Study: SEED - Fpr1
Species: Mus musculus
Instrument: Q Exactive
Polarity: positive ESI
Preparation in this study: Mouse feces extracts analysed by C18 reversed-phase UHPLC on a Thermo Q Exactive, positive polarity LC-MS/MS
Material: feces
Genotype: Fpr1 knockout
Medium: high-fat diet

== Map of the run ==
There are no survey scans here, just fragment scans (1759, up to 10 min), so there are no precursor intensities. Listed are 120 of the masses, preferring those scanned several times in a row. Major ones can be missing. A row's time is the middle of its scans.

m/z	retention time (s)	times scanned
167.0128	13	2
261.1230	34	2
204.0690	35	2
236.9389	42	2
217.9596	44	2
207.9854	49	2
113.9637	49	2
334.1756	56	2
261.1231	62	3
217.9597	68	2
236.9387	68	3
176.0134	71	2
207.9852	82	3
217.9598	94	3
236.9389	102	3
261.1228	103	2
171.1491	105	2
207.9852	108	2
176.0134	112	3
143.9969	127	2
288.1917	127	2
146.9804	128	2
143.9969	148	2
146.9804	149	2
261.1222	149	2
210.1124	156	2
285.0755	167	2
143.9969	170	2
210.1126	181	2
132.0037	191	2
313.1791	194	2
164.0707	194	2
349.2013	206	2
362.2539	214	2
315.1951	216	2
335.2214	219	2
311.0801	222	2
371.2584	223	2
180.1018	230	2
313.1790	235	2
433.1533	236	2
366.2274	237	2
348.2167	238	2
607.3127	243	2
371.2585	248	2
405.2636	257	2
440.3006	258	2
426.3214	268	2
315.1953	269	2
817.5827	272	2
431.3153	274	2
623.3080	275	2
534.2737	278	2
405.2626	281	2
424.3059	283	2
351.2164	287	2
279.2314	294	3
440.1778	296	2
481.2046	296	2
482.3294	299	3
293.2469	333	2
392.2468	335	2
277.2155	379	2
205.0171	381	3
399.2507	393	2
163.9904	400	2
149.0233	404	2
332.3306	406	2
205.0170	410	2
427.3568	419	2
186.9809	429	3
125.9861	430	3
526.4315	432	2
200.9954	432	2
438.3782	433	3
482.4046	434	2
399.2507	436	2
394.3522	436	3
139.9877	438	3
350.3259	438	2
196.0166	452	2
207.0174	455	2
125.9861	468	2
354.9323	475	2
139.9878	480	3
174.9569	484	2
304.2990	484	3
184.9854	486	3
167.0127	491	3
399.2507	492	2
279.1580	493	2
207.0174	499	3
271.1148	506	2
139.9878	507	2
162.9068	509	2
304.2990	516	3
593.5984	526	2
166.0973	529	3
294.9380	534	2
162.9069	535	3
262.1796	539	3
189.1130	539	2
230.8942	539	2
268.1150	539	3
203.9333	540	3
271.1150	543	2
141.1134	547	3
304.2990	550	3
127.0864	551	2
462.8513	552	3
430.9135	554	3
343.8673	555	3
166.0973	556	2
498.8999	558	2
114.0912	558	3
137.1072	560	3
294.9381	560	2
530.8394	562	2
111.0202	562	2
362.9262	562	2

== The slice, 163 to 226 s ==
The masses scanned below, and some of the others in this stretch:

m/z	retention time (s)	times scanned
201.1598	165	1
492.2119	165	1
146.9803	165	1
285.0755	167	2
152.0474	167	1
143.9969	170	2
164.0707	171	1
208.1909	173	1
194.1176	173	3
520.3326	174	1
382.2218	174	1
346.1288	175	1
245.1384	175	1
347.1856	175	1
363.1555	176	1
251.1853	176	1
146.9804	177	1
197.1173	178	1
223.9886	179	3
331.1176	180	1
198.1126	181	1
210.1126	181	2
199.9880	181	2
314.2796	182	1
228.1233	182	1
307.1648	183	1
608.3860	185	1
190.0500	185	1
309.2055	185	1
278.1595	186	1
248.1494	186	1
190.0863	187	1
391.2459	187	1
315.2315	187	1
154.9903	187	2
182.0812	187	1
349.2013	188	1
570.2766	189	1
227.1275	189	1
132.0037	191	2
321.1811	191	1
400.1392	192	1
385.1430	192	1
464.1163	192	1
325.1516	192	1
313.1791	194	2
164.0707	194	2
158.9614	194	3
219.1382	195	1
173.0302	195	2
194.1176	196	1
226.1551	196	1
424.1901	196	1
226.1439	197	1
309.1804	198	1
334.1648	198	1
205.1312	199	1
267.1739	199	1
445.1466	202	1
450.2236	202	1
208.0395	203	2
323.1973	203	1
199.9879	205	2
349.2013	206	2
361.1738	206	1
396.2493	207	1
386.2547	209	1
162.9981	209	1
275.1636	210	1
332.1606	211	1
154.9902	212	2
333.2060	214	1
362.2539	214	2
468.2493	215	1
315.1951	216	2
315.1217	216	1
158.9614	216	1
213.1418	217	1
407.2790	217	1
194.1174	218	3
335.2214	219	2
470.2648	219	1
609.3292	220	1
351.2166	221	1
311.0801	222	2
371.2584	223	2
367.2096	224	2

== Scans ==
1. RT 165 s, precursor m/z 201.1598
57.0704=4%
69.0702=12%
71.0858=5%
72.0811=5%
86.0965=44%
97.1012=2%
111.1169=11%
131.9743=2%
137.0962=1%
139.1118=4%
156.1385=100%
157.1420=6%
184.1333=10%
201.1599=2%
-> C10H21N2O2+; most likely C10H20N2O2 as [M+H]+. No structure assigned. (p = 0.96).
Peaks: 57.0704 = C4H9+ | 69.0702 = C5H9+ | 71.0858 = C5H11+ | 72.0811 = C4H10N+ | 86.0965 = C5H12N+ | 111.1169 = C8H15+ loss of C2H6N2O2 | 139.1118 = C9H15O+ loss of CH6N2O | 156.1385 = C9H18NO+ loss of CH3NO | 184.1333 = C10H18NO2+ loss of NH3 | 201.1599 = C10H21N2O2+ (precursor)

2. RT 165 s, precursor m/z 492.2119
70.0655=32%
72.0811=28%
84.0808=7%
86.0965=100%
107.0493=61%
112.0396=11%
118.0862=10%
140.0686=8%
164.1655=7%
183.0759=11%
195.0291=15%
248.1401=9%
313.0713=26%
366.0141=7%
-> By mass alone: 118.0862 C5H12NO2+, 112.0396 C5H6NO2+, 107.0493 C7H7O+, 86.0965 C5H12N+, 84.0808 C5H10N+, 72.0811 C4H10N+, 70.0655 C4H8N+. Commonly read as 86.0965 (leucine or isoleucine immonium), 70.0655 (proline immonium), though other structures fit. Formula candidates: C27H30N3O6+ 0.11. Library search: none.

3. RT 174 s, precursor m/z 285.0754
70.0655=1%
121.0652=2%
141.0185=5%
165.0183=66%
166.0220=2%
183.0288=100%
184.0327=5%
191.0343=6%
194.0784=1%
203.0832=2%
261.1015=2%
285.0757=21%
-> Ion formula C16H13O5+; adduct and structure open. (p = 1.00).
Peaks: 141.0185 = C6H5O4+ | 165.0183 = C8H5O4+ | 183.0288 = C8H7O5+ | 191.0343 = C10H7O4+ loss of C6H6O | 285.0757 = C16H13O5+ (precursor)

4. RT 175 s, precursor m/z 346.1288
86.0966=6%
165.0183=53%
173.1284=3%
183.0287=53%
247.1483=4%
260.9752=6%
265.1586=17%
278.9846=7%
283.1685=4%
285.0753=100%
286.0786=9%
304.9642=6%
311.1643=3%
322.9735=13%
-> Ion formula C18H20NO6+; adduct and structure open. (p = 0.95). Likely class: Flavonoids.
Peaks: 86.0966 = C5H12N+ | 165.0183 = C8H5O4+ | 183.0287 = C8H7O5+ | 285.0753 = C16H13O5+ loss of C2H7NO

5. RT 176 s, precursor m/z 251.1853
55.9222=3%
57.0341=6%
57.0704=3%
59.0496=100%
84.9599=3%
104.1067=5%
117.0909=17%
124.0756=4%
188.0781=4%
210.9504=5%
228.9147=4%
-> C12H27O5+; most likely C12H26O5 as [M+H]+. No structure assigned. (p = 0.96). Likely class: Organooxygen compounds.
Peaks: 57.0341 = C3H5O+ | 59.0496 = C3H7O+ | 117.0909 = C6H13O2+
Structure candidates for C12H26O5 [M+H]+, most likely first: Tetrapropylene glycol, CC(O)COC(C)COC(C)COC(C)CO (54%) | CC(O)COCC(C)OC(C)COCC(C)O (7%) | 1-[2-[2-(2-hydroxypropoxy)propoxy]propoxy]propan-2-ol, CC(O)COCC(C)OCC(C)OCC(C)O (6%) | 3-[3-[3-(3-hydroxypropoxy)propoxy]propoxy]propan-1-ol, OCCCOCCCOCCCOCCCO (4%) | none of these (29%)

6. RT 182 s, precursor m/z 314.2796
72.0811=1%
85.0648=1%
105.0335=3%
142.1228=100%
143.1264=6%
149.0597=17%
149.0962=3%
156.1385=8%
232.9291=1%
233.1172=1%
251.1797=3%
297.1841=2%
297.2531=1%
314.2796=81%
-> Ion C17H36N3O2+; neutral C17H35N3O2, RDBE 2; structure open.
Peaks: 142.1228 = C8H16NO+ | 149.0597 = C9H9O2+ | 156.1385 = C9H18NO+ | 314.2796 = C17H36N3O2+ (precursor)

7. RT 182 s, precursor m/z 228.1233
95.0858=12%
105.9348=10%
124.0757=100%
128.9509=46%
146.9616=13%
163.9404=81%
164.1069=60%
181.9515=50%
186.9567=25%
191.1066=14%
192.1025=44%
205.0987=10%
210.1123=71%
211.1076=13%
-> Best ion formula, uncertain: C11H18NO4+. (p = 0.82).
Peaks: 95.0858 = C7H11+ | 124.0757 = C7H10NO+ | 164.1069 = C10H14NO+ loss of CH2O2 + H2O | 192.1025 = C11H14NO2+ loss of 2 H2O | 210.1123 = C11H16NO3+ loss of H2O

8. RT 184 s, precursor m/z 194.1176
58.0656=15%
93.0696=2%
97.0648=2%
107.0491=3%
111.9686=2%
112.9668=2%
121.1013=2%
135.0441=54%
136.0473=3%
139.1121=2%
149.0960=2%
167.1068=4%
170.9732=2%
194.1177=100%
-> Tentatively (4-carboxyphenyl)methyl-trimethylazanium, C[N+](C)(C)Cc1ccc(C(=O)O)cc1 (C11H16NO2, [M]+). (p = 0.56).
Peaks: 58.0656 = C3H8N+ | 107.0491 = C7H7O+ loss of C4H9NO | 135.0441 = C8H7O2+ loss of C3H9N | 139.1121 = C9H15O+ loss of C2HNO | 167.1068 = C10H15O2+ loss of HCN | 194.1177 = C11H16NO2+ (precursor)
Structure candidates for C11H16NO2 [M]+, most likely first: (4-carboxyphenyl)methyl-trimethylazanium, C[N+](C)(C)Cc1ccc(C(=O)O)cc1 (56%) | (3-carboxyphenyl)methyl-trimethylazanium, C[N+](C)(C)Cc1cccc(C(=O)O)c1 (6%) | none of these (38%)

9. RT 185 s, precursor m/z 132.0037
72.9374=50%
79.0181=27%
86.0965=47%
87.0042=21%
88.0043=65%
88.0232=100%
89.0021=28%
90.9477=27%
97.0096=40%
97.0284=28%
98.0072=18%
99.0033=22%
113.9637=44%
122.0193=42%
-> No confident formula. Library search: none.

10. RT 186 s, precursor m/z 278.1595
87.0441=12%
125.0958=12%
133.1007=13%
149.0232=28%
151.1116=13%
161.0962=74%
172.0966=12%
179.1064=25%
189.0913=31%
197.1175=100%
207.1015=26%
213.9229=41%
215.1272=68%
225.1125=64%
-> C12H24NO6+; most likely C12H20O6 as [M+NH4]+. No structure assigned. (p = 0.93).
Peaks: 87.0441 = C4H7O2+ | 125.0958 = C8H13O+ | 133.1007 = C10H13+ | 149.0232 = C8H5O3+ | 151.1116 = C10H15O+ | 161.0962 = C11H13O+ | 172.0966 = C8H14NO3+ | 179.1064 = C11H15O2+ | 189.0913 = C12H13O2+ | 197.1175 = C11H17O3+ | 207.1015 = C12H15O3+ | 215.1272 = C11H19O4+ loss of CH5NO2 | 225.1125 = C12H17O4+ loss of 2 H2O + NH3

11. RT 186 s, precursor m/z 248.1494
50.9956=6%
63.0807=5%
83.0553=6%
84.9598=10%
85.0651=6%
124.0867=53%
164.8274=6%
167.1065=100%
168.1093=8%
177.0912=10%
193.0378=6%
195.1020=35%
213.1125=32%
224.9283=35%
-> C11H22NO5+; most likely C11H18O5 as [M+NH4]+. No structure assigned. (p = 0.92).
Peaks: 85.0651 = C5H9O+ | 167.1065 = C10H15O2+ | 177.0912 = C11H13O2+ | 195.1020 = C11H15O3+ loss of 2 H2O + NH3 | 213.1125 = C11H17O4+ loss of H2O + NH3
Structure candidates for C11H18O5 [M+NH4]+, most likely first: 3-oxoundecanedioic acid, O=C(O)CCCCCCCC(=O)CC(=O)O (in silico) (7%) | 5-oxoundecanedioic acid, O=C(O)CCCCCC(=O)CCCC(=O)O (4%) | none of these (89%)

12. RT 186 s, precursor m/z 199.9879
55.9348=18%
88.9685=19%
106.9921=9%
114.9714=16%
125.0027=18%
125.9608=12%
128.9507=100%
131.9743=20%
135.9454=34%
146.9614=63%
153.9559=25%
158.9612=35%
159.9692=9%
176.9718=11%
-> Likely inorganic or metal-containing ion. (p = 0.80)

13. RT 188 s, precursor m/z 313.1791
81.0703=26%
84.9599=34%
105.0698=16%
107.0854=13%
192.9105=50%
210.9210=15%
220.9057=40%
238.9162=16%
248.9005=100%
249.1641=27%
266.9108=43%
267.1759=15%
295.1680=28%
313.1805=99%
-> Losses from the precursor: H2O to 295.1680, CH2O2 + H2O to 249.1641. By mass alone: 107.0854 C8H11+, 105.0698 C8H9+, 81.0703 C6H9+. No confident formula. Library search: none.

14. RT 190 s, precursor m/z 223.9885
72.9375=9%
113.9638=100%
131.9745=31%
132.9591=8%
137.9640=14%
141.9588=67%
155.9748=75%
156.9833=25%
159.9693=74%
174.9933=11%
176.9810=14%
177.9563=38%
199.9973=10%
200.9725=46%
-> Likely inorganic or metal-containing ion. (p = 0.80)

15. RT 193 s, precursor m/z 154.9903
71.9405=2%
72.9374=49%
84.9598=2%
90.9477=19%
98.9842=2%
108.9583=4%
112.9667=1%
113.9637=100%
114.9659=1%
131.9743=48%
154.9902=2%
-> Likely inorganic or metal-containing ion. (p = 0.80)

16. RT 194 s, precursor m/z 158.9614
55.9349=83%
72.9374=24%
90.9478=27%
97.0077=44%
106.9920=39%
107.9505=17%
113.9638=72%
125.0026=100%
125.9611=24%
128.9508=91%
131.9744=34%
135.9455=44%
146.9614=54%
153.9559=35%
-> Likely salt cluster ion. (p = 0.80)

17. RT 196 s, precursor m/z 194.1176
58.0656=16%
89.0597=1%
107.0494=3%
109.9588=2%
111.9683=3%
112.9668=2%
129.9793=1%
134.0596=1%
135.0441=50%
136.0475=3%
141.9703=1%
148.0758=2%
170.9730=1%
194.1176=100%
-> Tentatively (4-carboxyphenyl)methyl-trimethylazanium, C[N+](C)(C)Cc1ccc(C(=O)O)cc1 (C11H16NO2, [M]+). (p = 0.57).
Peaks: 58.0656 = C3H8N+ | 107.0494 = C7H7O+ loss of C4H9NO | 135.0441 = C8H7O2+ loss of C3H9N | 148.0758 = C9H10NO+ loss of C2H6O | 194.1176 = C11H16NO2+ (precursor)
Structure candidates for C11H16NO2 [M]+, most likely first: (4-carboxyphenyl)methyl-trimethylazanium, C[N+](C)(C)Cc1ccc(C(=O)O)cc1 (57%) | (3-carboxyphenyl)methyl-trimethylazanium, C[N+](C)(C)Cc1cccc(C(=O)O)c1 (6%) | none of these (37%)

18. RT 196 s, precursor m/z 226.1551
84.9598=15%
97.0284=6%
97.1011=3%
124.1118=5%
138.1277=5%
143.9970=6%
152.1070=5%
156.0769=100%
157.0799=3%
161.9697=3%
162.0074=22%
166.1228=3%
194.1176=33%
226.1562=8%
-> By mass alone: 156.0769 C6H10N3O2+, 152.1070 C9H14NO+, 138.1277 C9H16N+, 97.0284 C5H5O2+. Formula candidates: C11H20N3O2+ 0.23. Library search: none.

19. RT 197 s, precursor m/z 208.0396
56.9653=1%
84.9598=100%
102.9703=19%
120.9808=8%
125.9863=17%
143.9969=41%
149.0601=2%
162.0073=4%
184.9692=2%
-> Probably not a sample metabolite as such: calcium adduct ion, CaC7H10N3O2+. (p = 0.80)

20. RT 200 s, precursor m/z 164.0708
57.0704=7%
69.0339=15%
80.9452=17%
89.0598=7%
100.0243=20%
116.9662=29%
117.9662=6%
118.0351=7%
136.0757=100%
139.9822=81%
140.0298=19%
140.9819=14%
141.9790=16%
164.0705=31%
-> Ion formula C9H10NO2+; adduct and structure open. This ion alone may not settle the call. Much of the strong signal is not assigned to this ion.

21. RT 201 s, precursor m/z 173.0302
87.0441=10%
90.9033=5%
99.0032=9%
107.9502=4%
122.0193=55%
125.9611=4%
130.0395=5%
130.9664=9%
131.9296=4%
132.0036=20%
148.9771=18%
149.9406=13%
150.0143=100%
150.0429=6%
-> Likely inorganic or metal-containing ion. A better scan would help confirm this. (p = 0.78)

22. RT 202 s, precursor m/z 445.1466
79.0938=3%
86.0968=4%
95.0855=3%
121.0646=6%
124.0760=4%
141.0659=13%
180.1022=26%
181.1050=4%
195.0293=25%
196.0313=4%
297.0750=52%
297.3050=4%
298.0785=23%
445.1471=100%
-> By mass alone: 141.0659 C6H9N2O2+, 124.0760 C7H10NO+, 95.0855 C7H11+, 86.0968 C5H12N+. Formula candidates: C19H21N6O7+ 0.24. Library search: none.

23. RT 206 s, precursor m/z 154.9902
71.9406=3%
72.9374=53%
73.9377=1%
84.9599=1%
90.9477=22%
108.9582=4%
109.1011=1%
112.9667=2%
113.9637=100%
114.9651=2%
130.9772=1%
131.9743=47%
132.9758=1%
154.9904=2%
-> Likely inorganic or metal-containing ion. (p = 0.80)

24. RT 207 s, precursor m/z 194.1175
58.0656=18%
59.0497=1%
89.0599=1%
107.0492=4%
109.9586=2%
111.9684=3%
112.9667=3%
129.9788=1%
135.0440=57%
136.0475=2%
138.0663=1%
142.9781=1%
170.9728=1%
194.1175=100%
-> Tentatively (4-carboxyphenyl)methyl-trimethylazanium, C[N+](C)(C)Cc1ccc(C(=O)O)cc1 (C11H16NO2, [M]+). (p = 0.58).
Peaks: 58.0656 = C3H8N+ | 107.0492 = C7H7O+ loss of C4H9NO | 135.0440 = C8H7O2+ loss of C3H9N | 194.1175 = C11H16NO2+ (precursor)
Structure candidates for C11H16NO2 [M]+, most likely first: (4-carboxyphenyl)methyl-trimethylazanium, C[N+](C)(C)Cc1ccc(C(=O)O)cc1 (58%) | (3-carboxyphenyl)methyl-trimethylazanium, C[N+](C)(C)Cc1cccc(C(=O)O)c1 (6%) | none of these (36%)

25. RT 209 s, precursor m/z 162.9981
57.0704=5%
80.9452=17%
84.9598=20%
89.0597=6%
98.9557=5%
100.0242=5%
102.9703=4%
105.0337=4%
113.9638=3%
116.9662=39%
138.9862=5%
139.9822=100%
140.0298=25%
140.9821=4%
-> Likely inorganic or metal-containing ion. (p = 0.80)

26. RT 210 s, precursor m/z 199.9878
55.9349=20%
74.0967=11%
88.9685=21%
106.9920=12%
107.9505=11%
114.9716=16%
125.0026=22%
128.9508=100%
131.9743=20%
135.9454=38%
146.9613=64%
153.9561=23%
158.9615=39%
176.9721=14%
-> Likely inorganic or metal-containing ion. (p = 0.80)

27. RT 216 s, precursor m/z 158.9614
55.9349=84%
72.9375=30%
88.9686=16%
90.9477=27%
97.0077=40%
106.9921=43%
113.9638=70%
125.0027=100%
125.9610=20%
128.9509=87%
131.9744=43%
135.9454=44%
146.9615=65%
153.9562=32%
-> Likely salt cluster ion. (p = 0.80)

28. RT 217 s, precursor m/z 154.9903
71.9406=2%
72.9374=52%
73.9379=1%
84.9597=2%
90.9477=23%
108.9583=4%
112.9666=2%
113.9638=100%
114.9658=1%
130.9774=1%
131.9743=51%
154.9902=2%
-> Likely inorganic or metal-containing ion. (p = 0.80)

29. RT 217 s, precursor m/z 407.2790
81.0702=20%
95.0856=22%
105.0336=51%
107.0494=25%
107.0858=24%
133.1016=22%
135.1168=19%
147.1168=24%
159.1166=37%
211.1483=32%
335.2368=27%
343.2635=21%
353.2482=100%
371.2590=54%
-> Level 3: C24H38O5 | [M+H]+ | C12CC(O)CCC1(C)C1CCC3(C)C(C(C)CCC(=O)O)CCC3C1C(=O)C2O or isomer.
Peaks: 81.0702 = C6H9+ | 95.0856 = C7H11+ | 107.0858 = C8H11+ | 133.1016 = C10H13+ | 135.1168 = C10H15+ | 147.1168 = C11H15+ | 159.1166 = C12H15+ | 211.1483 = C16H19+ | 335.2368 = C24H31O+ | 343.2635 = C23H35O2+ loss of CH2O2 + H2O | 353.2482 = C24H33O2+ loss of 3 H2O | 371.2590 = C24H35O3+ loss of 2 H2O

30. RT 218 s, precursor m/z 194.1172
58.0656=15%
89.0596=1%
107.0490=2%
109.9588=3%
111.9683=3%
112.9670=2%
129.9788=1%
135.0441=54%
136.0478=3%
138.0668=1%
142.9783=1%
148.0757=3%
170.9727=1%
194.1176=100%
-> Tentatively (4-carboxyphenyl)methyl-trimethylazanium, C[N+](C)(C)Cc1ccc(C(=O)O)cc1 (C11H16NO2, [M]+). (p = 0.56).
Peaks: 58.0656 = C3H8N+ | 135.0441 = C8H7O2+ loss of C3H9N | 148.0757 = C9H10NO+ loss of C2H6O | 194.1176 = C11H16NO2+ (precursor)
Structure candidates for C11H16NO2 [M]+, most likely first: (4-carboxyphenyl)methyl-trimethylazanium, C[N+](C)(C)Cc1ccc(C(=O)O)cc1 (56%) | (3-carboxyphenyl)methyl-trimethylazanium, C[N+](C)(C)Cc1cccc(C(=O)O)c1 (6%) | none of these (38%)

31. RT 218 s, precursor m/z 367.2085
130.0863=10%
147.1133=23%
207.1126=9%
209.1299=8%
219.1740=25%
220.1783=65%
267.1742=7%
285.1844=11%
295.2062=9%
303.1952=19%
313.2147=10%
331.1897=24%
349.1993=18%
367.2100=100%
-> Best ion formula, uncertain: C18H32NaO6+. A better scan would help confirm this.

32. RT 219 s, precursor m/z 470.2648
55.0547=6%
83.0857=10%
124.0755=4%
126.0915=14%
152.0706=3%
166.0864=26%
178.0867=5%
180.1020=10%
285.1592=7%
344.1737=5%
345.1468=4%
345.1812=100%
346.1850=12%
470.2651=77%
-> Ion formula C26H36N3O5+; adduct and structure open. May be an in-source fragment. (p = 0.91).
Peaks: 55.0547 = C4H7+ | 83.0857 = C6H11+ | 124.0755 = C7H10NO+ | 126.0915 = C7H12NO+ | 166.0864 = C9H12NO2+ | 178.0867 = C10H12NO2+ | 180.1020 = C10H14NO2+ | 285.1592 = C17H21N2O2+ | 345.1812 = C19H25N2O4+ | 470.2651 = C26H36N3O5+ (precursor)

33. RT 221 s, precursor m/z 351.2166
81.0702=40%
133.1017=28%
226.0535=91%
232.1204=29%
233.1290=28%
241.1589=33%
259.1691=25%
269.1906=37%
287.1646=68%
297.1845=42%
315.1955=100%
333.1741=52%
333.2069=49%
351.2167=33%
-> C20H31O5+; most likely C20H30O5 as [M+H]+. No structure assigned. (p = 0.82).
Peaks: 81.0702 = C6H9+ | 133.1017 = C10H13+ | 241.1589 = C17H21O+ | 259.1691 = C17H23O2+ loss of C3H8O3 | 269.1906 = C19H25O+ | 287.1646 = C18H23O3+ | 297.1845 = C20H25O2+ loss of 3 H2O | 315.1955 = C20H27O3+ loss of 2 H2O | 333.2069 = C20H29O4+ loss of H2O | 351.2167 = C20H31O5+ (precursor)

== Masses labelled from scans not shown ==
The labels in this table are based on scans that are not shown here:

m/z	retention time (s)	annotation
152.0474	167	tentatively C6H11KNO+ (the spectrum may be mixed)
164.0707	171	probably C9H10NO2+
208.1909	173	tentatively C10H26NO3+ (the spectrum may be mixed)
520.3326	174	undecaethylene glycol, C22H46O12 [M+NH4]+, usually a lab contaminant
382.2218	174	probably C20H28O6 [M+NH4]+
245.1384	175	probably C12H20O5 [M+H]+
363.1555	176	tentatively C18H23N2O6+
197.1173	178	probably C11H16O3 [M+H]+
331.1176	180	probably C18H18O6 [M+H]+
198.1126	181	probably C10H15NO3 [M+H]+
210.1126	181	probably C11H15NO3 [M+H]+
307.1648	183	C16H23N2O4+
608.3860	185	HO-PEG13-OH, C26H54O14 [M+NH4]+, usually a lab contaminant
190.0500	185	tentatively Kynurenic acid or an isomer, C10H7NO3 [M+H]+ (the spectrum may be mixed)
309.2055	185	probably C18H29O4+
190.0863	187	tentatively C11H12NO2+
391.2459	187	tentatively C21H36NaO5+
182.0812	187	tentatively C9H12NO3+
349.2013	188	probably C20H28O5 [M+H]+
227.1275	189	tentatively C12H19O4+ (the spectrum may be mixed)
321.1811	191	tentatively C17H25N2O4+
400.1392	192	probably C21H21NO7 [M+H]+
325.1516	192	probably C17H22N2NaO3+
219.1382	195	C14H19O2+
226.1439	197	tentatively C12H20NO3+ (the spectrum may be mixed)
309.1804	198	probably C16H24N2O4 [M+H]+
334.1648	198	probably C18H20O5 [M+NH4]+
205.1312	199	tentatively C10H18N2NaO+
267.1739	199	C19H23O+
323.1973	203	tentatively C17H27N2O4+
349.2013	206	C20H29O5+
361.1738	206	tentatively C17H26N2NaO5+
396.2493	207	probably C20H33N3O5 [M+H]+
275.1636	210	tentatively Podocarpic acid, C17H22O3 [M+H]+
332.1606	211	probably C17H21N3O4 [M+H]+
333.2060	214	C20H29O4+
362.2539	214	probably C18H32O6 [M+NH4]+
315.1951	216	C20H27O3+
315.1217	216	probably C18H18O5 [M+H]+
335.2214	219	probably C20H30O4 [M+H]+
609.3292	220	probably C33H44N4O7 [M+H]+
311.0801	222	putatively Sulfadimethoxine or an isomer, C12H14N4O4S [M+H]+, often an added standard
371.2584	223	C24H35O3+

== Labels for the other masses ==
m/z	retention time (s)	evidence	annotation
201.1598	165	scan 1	probably C10H20N2O2 [M+H]+
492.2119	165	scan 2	unknown
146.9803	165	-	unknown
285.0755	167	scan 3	C16H13O5+
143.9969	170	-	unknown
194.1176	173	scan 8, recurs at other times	tentatively (4-carboxyphenyl)methyl-trimethylazanium, C11H16NO2 [M]+, usually a lab contaminant (perhaps background, or a peak's tail)
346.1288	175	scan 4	C18H20NO6+
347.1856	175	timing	probably [M+H-H2O]+ of the molecule that gives 382.2218 (C20H28O6)
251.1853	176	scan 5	probably C12H26O5 [M+H]+
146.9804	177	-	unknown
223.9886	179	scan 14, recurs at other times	probably an inorganic or metal-containing ion (perhaps background, or a peak's tail)
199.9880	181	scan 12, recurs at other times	probably an inorganic or metal-containing ion (perhaps background, or a peak's tail)
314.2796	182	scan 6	C17H36N3O2+
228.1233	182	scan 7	tentatively C11H18NO4+
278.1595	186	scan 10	probably C12H20O6 [M+NH4]+
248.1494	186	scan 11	probably C11H18O5 [M+NH4]+
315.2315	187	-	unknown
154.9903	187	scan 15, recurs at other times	probably an inorganic or metal-containing ion (perhaps background, or a peak's tail)
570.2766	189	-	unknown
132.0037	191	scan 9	unknown
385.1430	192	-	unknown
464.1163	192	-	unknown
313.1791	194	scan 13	unknown
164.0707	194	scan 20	probably C9H10NO2+ (the spectrum may be mixed)
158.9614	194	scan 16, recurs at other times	probably a salt cluster ion (perhaps background, or a peak's tail)
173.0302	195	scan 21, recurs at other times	probably an inorganic or metal-containing ion (perhaps background, or a peak's tail)
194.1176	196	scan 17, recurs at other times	tentatively (4-carboxyphenyl)methyl-trimethylazanium, C11H16NO2 [M]+, usually a lab contaminant (perhaps background, or a peak's tail)
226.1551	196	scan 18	unknown
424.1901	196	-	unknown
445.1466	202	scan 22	unknown
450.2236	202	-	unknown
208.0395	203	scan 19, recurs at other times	probably a calcium adduct ion (perhaps background, or a peak's tail)
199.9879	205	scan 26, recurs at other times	probably an inorganic or metal-containing ion (perhaps background, or a peak's tail)
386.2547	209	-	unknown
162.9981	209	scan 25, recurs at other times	probably an inorganic or metal-containing ion (perhaps background, or a peak's tail)
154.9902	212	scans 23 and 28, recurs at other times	probably an inorganic or metal-containing ion (perhaps background, or a peak's tail)
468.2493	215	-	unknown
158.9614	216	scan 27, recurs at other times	probably a salt cluster ion (perhaps background, or a peak's tail)
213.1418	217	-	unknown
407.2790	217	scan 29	tentatively CC(CCC(=O)O)C1CCC2C3C(=O)C(O)C4CC(O)CCC4(C)C3CCC12C or an isomer, C24H38O5 [M+H]+
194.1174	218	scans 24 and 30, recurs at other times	tentatively (4-carboxyphenyl)methyl-trimethylazanium, C11H16NO2 [M]+, usually a lab contaminant (perhaps background, or a peak's tail)
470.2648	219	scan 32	probably C26H36N3O5+
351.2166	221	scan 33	probably C20H30O5 [M+H]+
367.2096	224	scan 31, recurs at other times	tentatively C18H32NaO6+ (perhaps background, or a peak's tail)

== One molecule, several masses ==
- At 174 s, 2 masses probably come from one molecule, C20H28O6: 382.2218 [M+NH4]+ and 347.1856 [M+H-H2O]+.